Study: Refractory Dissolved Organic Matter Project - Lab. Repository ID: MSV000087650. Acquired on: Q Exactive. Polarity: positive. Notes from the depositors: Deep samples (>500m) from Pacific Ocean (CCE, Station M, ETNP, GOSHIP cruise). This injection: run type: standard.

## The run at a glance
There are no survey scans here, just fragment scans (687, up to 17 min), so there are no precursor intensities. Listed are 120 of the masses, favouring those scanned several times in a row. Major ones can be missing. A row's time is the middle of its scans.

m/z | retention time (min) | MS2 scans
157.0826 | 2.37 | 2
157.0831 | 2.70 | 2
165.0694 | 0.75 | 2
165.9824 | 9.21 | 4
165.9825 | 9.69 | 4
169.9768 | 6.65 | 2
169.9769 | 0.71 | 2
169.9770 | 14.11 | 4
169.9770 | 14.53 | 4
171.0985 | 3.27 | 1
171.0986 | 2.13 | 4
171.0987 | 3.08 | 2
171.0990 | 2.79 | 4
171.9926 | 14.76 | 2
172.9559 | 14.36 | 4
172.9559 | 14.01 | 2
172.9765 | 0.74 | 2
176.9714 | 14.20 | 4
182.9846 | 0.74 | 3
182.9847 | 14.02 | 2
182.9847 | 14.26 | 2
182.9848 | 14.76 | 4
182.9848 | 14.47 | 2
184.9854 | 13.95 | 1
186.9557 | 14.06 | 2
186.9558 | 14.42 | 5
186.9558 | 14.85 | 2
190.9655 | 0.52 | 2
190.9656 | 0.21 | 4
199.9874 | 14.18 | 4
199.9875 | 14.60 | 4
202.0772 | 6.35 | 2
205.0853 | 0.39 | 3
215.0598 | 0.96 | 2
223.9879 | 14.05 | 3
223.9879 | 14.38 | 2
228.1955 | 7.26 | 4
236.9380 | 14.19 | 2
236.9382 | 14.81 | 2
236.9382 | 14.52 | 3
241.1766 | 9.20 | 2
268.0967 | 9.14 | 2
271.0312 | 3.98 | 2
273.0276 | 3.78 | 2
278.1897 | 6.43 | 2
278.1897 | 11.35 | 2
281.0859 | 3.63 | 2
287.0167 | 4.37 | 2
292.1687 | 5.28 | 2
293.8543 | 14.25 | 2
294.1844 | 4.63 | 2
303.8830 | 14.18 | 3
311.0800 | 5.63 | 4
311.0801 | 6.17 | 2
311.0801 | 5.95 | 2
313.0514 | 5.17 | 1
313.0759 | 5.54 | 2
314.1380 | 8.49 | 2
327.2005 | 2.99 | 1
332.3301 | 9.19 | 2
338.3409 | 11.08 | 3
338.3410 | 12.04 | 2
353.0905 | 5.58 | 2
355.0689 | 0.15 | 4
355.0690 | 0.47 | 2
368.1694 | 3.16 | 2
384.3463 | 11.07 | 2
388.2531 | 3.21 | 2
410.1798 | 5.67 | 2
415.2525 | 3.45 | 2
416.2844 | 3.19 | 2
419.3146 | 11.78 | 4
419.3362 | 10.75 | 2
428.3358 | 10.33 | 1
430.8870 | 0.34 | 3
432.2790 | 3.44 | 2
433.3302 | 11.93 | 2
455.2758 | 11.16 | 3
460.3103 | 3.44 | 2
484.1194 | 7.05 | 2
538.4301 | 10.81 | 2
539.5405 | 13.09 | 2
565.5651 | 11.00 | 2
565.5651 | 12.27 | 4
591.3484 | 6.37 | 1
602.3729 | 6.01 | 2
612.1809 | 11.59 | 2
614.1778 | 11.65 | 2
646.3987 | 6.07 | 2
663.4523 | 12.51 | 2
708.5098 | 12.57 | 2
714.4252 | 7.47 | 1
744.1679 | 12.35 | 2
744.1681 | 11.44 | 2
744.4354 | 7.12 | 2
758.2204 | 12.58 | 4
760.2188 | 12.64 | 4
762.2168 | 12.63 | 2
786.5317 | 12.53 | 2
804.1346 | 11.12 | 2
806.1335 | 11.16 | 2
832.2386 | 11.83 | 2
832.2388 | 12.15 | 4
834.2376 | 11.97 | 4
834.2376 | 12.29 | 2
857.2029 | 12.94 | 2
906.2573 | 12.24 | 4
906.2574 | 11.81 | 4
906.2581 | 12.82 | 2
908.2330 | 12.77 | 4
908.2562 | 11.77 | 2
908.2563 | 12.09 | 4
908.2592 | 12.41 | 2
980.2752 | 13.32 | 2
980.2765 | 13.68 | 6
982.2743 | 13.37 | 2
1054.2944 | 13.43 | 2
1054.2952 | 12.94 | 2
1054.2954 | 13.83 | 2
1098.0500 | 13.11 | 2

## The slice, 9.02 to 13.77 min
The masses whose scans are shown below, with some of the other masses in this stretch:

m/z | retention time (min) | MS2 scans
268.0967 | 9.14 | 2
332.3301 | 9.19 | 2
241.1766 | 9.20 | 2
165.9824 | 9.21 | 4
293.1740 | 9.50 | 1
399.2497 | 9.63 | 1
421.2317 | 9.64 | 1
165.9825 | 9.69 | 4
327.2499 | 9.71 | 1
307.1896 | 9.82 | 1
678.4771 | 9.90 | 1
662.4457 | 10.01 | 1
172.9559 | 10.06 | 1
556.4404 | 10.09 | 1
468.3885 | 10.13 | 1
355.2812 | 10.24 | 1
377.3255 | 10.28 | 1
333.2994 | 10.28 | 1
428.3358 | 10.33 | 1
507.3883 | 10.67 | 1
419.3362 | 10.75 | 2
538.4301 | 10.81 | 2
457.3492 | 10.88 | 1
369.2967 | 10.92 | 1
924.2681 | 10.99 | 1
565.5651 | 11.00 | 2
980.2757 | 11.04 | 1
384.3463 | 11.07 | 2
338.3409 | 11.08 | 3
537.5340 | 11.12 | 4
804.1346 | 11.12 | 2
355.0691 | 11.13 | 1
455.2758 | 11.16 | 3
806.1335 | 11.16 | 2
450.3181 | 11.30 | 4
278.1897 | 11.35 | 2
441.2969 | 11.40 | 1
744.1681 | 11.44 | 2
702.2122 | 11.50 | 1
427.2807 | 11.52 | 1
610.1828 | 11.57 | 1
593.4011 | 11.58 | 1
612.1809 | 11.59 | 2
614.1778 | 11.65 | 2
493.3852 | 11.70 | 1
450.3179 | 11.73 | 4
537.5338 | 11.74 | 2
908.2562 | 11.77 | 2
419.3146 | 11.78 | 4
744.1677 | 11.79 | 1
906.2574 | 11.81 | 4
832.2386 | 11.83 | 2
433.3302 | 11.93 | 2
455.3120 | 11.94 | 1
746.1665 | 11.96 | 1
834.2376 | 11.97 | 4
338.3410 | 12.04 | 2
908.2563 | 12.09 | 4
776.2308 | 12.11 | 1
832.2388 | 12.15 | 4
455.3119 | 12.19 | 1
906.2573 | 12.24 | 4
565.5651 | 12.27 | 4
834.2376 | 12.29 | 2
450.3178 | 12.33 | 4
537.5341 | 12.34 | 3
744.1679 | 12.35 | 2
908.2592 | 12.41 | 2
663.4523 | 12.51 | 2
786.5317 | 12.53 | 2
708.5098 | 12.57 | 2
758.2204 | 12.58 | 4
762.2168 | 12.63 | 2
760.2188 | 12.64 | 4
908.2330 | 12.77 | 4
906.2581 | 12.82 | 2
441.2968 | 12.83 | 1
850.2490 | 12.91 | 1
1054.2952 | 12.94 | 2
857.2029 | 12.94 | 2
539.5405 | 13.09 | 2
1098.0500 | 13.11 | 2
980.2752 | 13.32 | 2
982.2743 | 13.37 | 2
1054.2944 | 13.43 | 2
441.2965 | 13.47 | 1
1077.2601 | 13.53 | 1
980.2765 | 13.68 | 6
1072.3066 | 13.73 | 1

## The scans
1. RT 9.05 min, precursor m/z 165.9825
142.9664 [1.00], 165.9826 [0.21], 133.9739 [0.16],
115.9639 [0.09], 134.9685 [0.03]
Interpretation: Likely inorganic or metal-containing ion.

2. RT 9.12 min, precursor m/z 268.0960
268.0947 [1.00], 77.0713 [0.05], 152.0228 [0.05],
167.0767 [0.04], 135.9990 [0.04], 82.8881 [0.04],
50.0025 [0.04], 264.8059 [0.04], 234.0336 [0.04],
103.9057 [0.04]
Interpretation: Tentative composition C16H14NO3+. A better scan would help confirm this.

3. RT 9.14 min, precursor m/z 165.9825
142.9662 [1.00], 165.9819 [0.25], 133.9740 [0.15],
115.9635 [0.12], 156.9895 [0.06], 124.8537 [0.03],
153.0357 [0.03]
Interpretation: Likely inorganic or metal-containing ion.

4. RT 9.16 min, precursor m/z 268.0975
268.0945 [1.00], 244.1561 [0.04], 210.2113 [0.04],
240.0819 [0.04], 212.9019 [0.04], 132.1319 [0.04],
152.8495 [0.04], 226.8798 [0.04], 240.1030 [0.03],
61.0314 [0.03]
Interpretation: Tentative composition C16H14NO3+. A better scan would help confirm this.

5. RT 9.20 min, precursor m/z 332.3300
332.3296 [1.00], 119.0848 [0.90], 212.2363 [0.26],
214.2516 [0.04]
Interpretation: Likely dodecyl-[(4-ethylphenyl)methyl]-dimethylazanium, CCCCCCCCCCCC[N+](C)(C)Cc1ccc(CC)cc1 or a close isomer (C23H42N, [M]+). Likely class: Benzene and substituted derivatives.
Peak formulas, by exact mass: 119.0848 C9H11+ | 212.2363 C14H30N+ | 214.2516 C14H32N+ | 332.3296 C23H42N+ (precursor)

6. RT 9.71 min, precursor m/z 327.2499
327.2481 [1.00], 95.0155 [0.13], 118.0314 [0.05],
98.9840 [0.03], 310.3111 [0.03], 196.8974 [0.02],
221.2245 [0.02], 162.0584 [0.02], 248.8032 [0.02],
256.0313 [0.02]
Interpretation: Composition C17H36NaO4+; not identified further. This ion alone may not settle the call.

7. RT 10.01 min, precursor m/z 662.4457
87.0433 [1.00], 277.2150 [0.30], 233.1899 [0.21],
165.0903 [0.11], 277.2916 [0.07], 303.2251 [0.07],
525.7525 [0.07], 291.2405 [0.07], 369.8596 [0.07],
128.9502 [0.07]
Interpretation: Ion C34H64NO11+, likely [M+NH4]+ of C34H60O11; structure open. A better scan would help confirm this.
Peak formulas, by exact mass: 87.0433 C4H7O2+ | 165.0903 C10H13O2+ | 277.2150 C18H29O2+
Ranked candidates for C34H60O11 [M+NH4]+: CCCCCCCCc1ccc(OCCOCCOCCOCCOCCOCCOCCOCCOCCOC(C)=O)cc1: 0.44 | CC(=O)OCCOCCOCCOCCOCCOCCOCCOCCOCCOc1ccc(C(C)(C)CC(C)(C)C)cc1 (in silico): 0.05 | other: 0.51

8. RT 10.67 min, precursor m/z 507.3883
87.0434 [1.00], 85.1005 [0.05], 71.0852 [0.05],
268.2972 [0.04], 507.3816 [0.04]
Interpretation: [M+H]+ of C27H54O8; a weak lead is CCCCCCCCCCCCCOCCOCCOCCOCCOCCOCCOC(C)=O or something close to it. Likely class: Carboxylic acids and derivatives.
Peak formulas, by exact mass: 71.0852 C5H11+ | 85.1005 C6H13+ | 87.0434 C4H7O2+ | 507.3816 C27H55O8+ (precursor)

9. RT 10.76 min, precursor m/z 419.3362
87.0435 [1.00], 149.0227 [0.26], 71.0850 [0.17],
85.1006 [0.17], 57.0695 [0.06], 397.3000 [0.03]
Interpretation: Ion C23H47O6+, likely [M+H]+ of C23H46O6; structure open.
Peak formulas, by exact mass: 57.0695 C4H9+ | 71.0850 C5H11+ | 85.1006 C6H13+ | 87.0435 C4H7O2+
Ranked candidates for C23H46O6 [M+H]+: 2-[2-[2-(2-tridecoxyethoxy)ethoxy]ethoxy]ethyl acetate, CCCCCCCCCCCCCOCCOCCOCCOCCOC(C)=O: 0.26 | CCCCOCCOCCOCCOCCCC(=O)OCCC(C)CC(C)(C)C: 0.03 | other: 0.71

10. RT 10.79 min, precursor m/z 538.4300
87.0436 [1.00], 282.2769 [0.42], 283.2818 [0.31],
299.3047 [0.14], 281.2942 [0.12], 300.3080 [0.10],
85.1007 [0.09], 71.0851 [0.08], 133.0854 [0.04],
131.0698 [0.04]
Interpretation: Composition C28H60NO8+; not identified further.
Peak formulas, by exact mass: 71.0851 C5H11+ | 85.1007 C6H13+ | 87.0436 C4H7O2+ | 282.2769 C18H36NO+

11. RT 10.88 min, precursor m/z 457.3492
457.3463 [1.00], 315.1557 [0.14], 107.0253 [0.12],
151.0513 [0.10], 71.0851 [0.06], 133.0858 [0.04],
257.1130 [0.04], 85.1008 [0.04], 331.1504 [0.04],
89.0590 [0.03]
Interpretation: Tentative composition C24H50NaO6+. This ion alone may not settle the call.

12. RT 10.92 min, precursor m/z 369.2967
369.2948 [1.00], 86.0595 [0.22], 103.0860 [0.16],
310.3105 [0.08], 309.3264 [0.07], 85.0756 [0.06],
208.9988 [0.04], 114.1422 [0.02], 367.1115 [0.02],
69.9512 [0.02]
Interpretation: Tentative composition C20H42NaO4+. This ion alone may not settle the call.

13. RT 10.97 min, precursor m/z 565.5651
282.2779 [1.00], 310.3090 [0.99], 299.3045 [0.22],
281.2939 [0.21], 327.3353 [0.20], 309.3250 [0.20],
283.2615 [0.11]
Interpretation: Likely N-[2-(hexadecanoylamino)ethyl]octadecanamide, CCCCCCCCCCCCCCCCCC(=O)NCCNC(=O)CCCCCCCCCCCCCCC or a close isomer (C36H72N2O2, [M+H]+). Likely class: Fatty Acyls.
Peak formulas, by exact mass: 281.2939 C18H37N2+ | 282.2779 C18H36NO+ | 283.2615 C18H35O2+ | 299.3045 C18H39N2O+ | 309.3250 C20H41N2+ | 310.3090 C20H40NO+ | 327.3353 C20H43N2O+

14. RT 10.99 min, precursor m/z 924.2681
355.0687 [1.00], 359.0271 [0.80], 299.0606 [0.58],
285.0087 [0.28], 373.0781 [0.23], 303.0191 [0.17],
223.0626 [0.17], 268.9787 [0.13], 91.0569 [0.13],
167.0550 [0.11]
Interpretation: Likely siloxane background ion.

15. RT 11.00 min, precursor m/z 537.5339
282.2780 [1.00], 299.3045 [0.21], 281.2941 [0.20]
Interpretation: Likely N-[2-(hexadecanoylamino)ethyl]hexadecanamide, CCCCCCCCCCCCCCCC(=O)NCCNC(=O)CCCCCCCCCCCCCCC or a close isomer (C34H68N2O2, [M+H]+). Likely class: Fatty Acyls.
Peak formulas, by exact mass: 281.2941 C18H37N2+ | 282.2780 C18H36NO+ | 299.3045 C18H39N2O+

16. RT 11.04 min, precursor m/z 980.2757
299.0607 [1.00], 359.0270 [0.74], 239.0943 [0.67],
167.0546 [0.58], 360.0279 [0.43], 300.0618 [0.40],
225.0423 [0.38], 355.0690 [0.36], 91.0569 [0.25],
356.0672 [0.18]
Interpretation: Likely siloxane background ion.

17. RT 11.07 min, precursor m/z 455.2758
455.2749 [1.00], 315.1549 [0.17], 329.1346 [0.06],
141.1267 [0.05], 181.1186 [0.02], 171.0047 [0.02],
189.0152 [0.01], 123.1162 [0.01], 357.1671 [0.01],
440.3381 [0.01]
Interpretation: Ion C26H40NaO5+, likely [M+Na]+ of C26H40O5; structure open. Likely class: Benzene and substituted derivatives.
Peak formulas, by exact mass: 123.1162 C9H15+ | 141.1267 C9H17O+ | 181.1186 C9H18NaO2+ | 189.0152 C8H6NaO4+ | 315.1549 C17H24NaO4+ | 329.1346 C17H22NaO5+ | 455.2749 C26H40NaO5+ (precursor)

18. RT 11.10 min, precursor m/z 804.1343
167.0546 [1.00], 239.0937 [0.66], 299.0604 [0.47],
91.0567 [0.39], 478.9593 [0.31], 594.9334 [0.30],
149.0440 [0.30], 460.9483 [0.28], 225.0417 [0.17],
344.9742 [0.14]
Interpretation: Likely siloxane background ion.

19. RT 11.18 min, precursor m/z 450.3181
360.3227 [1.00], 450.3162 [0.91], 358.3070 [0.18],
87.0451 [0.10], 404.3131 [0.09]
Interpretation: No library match. Formula candidates: C24H45NNaO5+ 0.16.

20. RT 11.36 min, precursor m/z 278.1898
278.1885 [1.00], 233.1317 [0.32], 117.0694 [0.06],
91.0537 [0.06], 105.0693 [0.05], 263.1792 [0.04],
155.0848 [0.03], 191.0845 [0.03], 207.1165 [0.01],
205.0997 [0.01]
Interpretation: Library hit: Amitriptyline; C20H23N; [M+H]+; CN(C)CCC=C1c2ccccc2CCc2ccccc21.
Peak formulas, by exact mass: 91.0537 C7H7+ benzyl/tropylium | 105.0693 C8H9+ | 117.0694 C9H9+ | 155.0848 C12H11+ | 191.0845 C15H11+ | 205.0997 C16H13+ (*C=C1c2ccccc2CCc2ccccc21) | 233.1317 C18H17+ | 278.1885 C20H24N+ (precursor)

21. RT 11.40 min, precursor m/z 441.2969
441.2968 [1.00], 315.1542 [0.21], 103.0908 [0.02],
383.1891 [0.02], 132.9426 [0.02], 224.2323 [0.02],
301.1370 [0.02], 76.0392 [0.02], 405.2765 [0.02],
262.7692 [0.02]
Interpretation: Ion C26H42NaO4+, likely [M+Na]+ of C26H42O4; structure open. Likely class: Benzene and substituted derivatives.
Peak formulas, by exact mass: 315.1542 C17H24NaO4+ | 441.2968 C26H42NaO4+ (precursor)

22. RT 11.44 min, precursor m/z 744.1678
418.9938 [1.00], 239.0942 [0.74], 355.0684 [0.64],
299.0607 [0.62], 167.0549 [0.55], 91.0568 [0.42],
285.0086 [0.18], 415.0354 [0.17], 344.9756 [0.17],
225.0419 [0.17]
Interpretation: Likely siloxane background ion.

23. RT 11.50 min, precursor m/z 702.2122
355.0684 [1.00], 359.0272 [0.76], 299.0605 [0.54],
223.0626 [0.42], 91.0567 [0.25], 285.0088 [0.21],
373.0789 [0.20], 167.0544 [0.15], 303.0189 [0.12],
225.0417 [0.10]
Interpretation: Likely siloxane background ion.

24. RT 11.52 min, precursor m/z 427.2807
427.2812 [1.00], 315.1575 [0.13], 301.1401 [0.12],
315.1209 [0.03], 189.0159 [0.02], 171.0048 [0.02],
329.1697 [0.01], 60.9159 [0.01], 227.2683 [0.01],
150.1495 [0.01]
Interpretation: Composition C25H40NaO4+; not identified further. Likely class: Benzene and substituted derivatives. This ion alone may not settle the call.
Peak formulas, by exact mass: 189.0159 C8H6NaO4+ | 301.1401 C16H22NaO4+ | 329.1697 C18H26NaO4+ | 427.2812 C25H40NaO4+ (precursor)

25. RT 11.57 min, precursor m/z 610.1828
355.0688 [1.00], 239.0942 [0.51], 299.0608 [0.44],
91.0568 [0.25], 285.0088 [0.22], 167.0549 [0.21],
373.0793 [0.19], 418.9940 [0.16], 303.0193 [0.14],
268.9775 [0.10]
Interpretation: Likely siloxane background ion.

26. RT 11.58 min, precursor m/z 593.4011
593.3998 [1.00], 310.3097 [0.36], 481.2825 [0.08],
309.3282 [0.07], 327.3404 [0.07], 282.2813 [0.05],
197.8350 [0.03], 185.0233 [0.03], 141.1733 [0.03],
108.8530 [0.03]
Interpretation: Composition C32H58NaO8+; not identified further. A better scan would help confirm this.

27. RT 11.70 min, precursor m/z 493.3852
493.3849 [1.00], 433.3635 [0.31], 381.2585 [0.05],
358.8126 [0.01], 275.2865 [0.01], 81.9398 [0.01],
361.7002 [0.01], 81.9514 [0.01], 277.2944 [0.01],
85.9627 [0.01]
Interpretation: Tentative composition C28H54NaO5+.
Peak formulas, by exact mass: 381.2585 C20H38NaO5+ | 433.3635 C26H50NaO3+ | 493.3849 C28H54NaO5+ (precursor)
Ranked candidates for C28H54O5 [M+Na]+: 2-(2-dodecanoyloxyethoxy)ethyl dodecanoate, CCCCCCCCCCCC(=O)OCCOCCOC(=O)CCCCCCCCCCC: 0.20 | other: 0.80

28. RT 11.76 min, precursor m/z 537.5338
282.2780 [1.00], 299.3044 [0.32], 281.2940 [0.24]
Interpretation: Likely N-[2-(hexadecanoylamino)ethyl]hexadecanamide, CCCCCCCCCCCCCCCC(=O)NCCNC(=O)CCCCCCCCCCCCCCC or a close isomer (C34H68N2O2, [M+H]+). Likely class: Fatty Acyls.
Peak formulas, by exact mass: 281.2940 C18H37N2+ | 282.2780 C18H36NO+ | 299.3044 C18H39N2O+

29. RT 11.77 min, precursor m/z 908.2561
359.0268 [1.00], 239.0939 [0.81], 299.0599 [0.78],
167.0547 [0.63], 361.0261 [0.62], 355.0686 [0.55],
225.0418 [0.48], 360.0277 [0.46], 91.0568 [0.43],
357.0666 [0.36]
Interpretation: Likely siloxane background ion.

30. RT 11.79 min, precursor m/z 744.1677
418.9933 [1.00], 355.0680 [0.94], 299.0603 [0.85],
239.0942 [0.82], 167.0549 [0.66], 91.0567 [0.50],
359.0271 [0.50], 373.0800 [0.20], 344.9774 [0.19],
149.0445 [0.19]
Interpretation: Likely siloxane background ion.

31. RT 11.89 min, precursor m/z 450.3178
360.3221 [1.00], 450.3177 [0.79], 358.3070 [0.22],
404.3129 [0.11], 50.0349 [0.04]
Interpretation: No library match. Formula candidates: C24H45NNaO5+ 0.13.

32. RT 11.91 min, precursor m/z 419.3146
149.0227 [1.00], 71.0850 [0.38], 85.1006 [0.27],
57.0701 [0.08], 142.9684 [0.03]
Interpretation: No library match. Formula candidates: C26H43O4+ 0.87. The first would be C26H42O4 as [M+H]+. If C26H43O4+: assigned product ions: 149.0227 C8H5O3+, 85.1006 C6H13+, 71.0850 C5H11+, 57.0701 C4H9+.

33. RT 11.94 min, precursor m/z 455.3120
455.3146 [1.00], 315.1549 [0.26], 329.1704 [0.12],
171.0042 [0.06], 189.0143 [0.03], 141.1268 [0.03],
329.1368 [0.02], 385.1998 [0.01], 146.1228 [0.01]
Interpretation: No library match. Formula candidates: C22H48O7P+ 0.60; C27H44NaO4+ 0.12. The first would be C22H47O7P as [M+H]+. If C22H48O7P+: peaks explained: 329.1704 C13H30O7P+, 315.1549 C12H28O7P+, 189.0143 C3H10O7P+, 171.0042 C3H8O6P+, 141.1268 C9H17O+.

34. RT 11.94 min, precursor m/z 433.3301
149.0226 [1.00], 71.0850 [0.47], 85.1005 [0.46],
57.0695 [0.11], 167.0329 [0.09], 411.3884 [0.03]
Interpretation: Ion C27H45O4+, likely [M+H]+ of C27H44O4; structure open. Likely class: Benzene and substituted derivatives.
Peak formulas, by exact mass: 57.0695 C4H9+ | 71.0850 C5H11+ | 85.1005 C6H13+ | 149.0226 C8H5O3+ | 167.0329 C8H7O4+
Ranked candidates for C27H44O4 [M+H]+: CC(C)CCCCCCCOC(=O)c1ccccc1C(=O)OCCCCCCC(C)C: 0.14 | 2-O-decyl 1-O-nonyl benzene-1,2-dicarboxylate, CCCCCCCCCCOC(=O)c1ccccc1C(=O)OCCCCCCCCC: 0.09 | other: 0.77

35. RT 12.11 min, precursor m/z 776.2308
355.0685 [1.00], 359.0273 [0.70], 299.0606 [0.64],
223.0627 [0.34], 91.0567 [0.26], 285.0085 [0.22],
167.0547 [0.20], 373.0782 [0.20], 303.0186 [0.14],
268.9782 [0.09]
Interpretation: Likely siloxane background ion.

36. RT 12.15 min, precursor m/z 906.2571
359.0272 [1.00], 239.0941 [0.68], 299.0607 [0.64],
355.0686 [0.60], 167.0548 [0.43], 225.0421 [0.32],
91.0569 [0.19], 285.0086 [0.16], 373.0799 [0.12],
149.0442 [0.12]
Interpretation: Likely siloxane background ion.

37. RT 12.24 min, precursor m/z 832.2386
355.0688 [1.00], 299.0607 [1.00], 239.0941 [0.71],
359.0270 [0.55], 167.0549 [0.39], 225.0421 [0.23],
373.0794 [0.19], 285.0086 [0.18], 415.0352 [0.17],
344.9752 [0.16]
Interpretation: Likely siloxane background ion.

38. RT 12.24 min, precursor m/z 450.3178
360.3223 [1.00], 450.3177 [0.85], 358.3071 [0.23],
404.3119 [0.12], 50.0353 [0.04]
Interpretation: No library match. Formula candidates: C24H45NNaO5+ 0.17. Mass differences fit CH2O2 to 404.3119.

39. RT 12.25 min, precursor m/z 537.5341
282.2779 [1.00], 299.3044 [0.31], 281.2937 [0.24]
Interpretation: Likely N-[2-(hexadecanoylamino)ethyl]hexadecanamide, CCCCCCCCCCCCCCCC(=O)NCCNC(=O)CCCCCCCCCCCCCCC or a close isomer (C34H68N2O2, [M+H]+). Likely class: Fatty Acyls.
Peak formulas, by exact mass: 281.2937 C18H37N2+ | 282.2779 C18H36NO+ | 299.3044 C18H39N2O+

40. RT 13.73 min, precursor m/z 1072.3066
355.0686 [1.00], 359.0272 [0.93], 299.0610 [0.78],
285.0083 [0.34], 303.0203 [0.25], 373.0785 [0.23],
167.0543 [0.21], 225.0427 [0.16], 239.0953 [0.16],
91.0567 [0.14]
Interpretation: Likely siloxane background ion.

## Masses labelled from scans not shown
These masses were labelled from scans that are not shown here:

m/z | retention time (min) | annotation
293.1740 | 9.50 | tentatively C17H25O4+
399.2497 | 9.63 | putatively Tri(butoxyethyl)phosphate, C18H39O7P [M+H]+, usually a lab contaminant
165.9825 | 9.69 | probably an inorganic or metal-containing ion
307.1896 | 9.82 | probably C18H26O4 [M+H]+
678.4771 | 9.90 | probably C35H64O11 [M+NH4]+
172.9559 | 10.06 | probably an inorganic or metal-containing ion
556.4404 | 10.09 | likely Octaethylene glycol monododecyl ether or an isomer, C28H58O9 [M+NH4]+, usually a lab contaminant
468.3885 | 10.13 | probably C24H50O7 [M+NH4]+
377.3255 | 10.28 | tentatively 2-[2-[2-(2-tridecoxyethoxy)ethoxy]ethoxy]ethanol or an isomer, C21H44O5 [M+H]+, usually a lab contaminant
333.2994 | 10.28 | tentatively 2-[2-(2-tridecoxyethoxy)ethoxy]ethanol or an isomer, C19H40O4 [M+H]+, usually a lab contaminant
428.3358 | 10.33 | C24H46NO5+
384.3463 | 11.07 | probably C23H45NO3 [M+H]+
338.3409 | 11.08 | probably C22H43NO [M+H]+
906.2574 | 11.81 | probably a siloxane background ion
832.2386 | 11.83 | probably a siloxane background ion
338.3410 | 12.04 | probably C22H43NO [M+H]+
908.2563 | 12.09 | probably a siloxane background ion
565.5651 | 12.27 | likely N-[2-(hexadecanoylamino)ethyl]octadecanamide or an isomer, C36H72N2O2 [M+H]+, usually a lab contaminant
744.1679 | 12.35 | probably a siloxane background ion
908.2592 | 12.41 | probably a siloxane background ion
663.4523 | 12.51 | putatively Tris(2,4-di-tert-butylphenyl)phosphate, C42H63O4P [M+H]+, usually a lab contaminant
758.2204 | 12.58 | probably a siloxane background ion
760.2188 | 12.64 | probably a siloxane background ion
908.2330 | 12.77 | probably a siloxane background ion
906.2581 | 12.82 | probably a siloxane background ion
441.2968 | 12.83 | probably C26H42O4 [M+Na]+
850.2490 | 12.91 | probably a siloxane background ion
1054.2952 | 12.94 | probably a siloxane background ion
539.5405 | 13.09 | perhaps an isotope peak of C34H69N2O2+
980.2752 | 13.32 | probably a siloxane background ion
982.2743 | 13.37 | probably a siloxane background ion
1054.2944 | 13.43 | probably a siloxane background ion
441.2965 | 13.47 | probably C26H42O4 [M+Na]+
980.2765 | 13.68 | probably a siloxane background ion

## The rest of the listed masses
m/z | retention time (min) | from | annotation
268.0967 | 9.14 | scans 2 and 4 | tentatively C16H14NO3+
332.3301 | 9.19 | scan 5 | likely dodecyl-[(4-ethylphenyl)methyl]-dimethylazanium or an isomer, C23H42N [M]+, usually a lab contaminant
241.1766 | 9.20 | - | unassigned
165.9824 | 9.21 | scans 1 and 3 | probably an inorganic or metal-containing ion
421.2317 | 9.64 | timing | probably [M+Na]+ of the molecule that gives 399.2497 (putatively Tri(butoxyethyl)phosphate), usually a lab contaminant
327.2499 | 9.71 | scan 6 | probably C17H36NaO4+
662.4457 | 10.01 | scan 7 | probably C34H60O11 [M+NH4]+
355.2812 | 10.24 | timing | probably [M+Na]+ of the molecule that gives 333.2994 (tentatively 2-[2-(2-tridecoxyethoxy)ethoxy]ethanol or an isomer), usually a lab contaminant
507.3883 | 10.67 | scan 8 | tentatively CCCCCCCCCCCCCOCCOCCOCCOCCOCCOCCOC(C)=O or an isomer, C27H54O8 [M+H]+, usually a lab contaminant
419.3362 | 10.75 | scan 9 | probably C23H46O6 [M+H]+
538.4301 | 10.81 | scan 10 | C28H60NO8+
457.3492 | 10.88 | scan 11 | tentatively C24H50NaO6+
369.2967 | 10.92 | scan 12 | tentatively C20H42NaO4+
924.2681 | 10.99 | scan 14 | probably a siloxane background ion
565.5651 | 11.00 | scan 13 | likely N-[2-(hexadecanoylamino)ethyl]octadecanamide or an isomer, C36H72N2O2 [M+H]+, usually a lab contaminant
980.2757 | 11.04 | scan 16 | probably a siloxane background ion
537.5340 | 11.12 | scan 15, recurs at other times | likely N-[2-(hexadecanoylamino)ethyl]hexadecanamide or an isomer, C34H68N2O2 [M+H]+, usually a lab contaminant (perhaps background, or a peak's tail)
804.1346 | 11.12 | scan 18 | probably a siloxane background ion
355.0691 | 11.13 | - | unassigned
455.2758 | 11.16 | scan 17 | probably C26H40O5 [M+Na]+
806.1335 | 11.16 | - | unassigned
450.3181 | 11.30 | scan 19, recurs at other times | unassigned (perhaps background, or a peak's tail)
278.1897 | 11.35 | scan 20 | putatively Amitriptyline, C20H23N [M+H]+
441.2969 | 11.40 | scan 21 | probably C26H42O4 [M+Na]+
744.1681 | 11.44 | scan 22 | probably a siloxane background ion
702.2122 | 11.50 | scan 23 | probably a siloxane background ion
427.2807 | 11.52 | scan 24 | probably C25H40NaO4+
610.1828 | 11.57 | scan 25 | probably a siloxane background ion
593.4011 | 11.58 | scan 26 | probably C32H58NaO8+
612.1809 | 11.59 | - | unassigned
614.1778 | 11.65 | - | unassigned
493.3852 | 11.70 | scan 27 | tentatively C28H54NaO5+
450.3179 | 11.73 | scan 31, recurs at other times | unassigned (perhaps background, or a peak's tail)
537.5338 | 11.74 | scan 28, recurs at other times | likely N-[2-(hexadecanoylamino)ethyl]hexadecanamide or an isomer, C34H68N2O2 [M+H]+, usually a lab contaminant (perhaps background, or a peak's tail)
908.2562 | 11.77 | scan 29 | probably a siloxane background ion
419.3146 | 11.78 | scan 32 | unassigned
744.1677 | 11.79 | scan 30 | probably a siloxane background ion
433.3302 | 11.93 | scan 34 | probably C27H44O4 [M+H]+
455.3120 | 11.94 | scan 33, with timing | probably [M+Na]+ of the molecule that gives 433.3302 (C27H44O4)
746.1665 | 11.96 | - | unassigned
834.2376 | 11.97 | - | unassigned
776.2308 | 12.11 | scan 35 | probably a siloxane background ion
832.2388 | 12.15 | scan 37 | probably a siloxane background ion
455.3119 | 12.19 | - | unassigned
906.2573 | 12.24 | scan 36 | probably a siloxane background ion
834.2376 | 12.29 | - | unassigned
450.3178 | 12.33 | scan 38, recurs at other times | unassigned (perhaps background, or a peak's tail)
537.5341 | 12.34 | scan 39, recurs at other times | likely N-[2-(hexadecanoylamino)ethyl]hexadecanamide or an isomer, C34H68N2O2 [M+H]+, usually a lab contaminant (perhaps background, or a peak's tail)
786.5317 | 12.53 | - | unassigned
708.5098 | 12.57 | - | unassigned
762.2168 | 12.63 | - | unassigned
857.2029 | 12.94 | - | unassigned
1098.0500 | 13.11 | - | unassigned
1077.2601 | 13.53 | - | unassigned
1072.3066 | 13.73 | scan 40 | probably a siloxane background ion

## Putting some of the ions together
- At 9.63 min, 2 masses probably come from one molecule, putatively Tri(butoxyethyl)phosphate (C18H39O7P), usually a lab contaminant: 399.2497 [M+H]+ and 421.2317 [M+Na]+.
- At 10.28 min, 2 masses probably come from one molecule, tentatively 2-[2-(2-tridecoxyethoxy)ethoxy]ethanol or an isomer (C19H40O4), usually a lab contaminant: 333.2994 [M+H]+ and 355.2812 [M+Na]+.
- At 11.93 min, 2 masses probably come from one molecule, C27H44O4: 433.3302 [M+H]+ and 455.3120 [M+Na]+.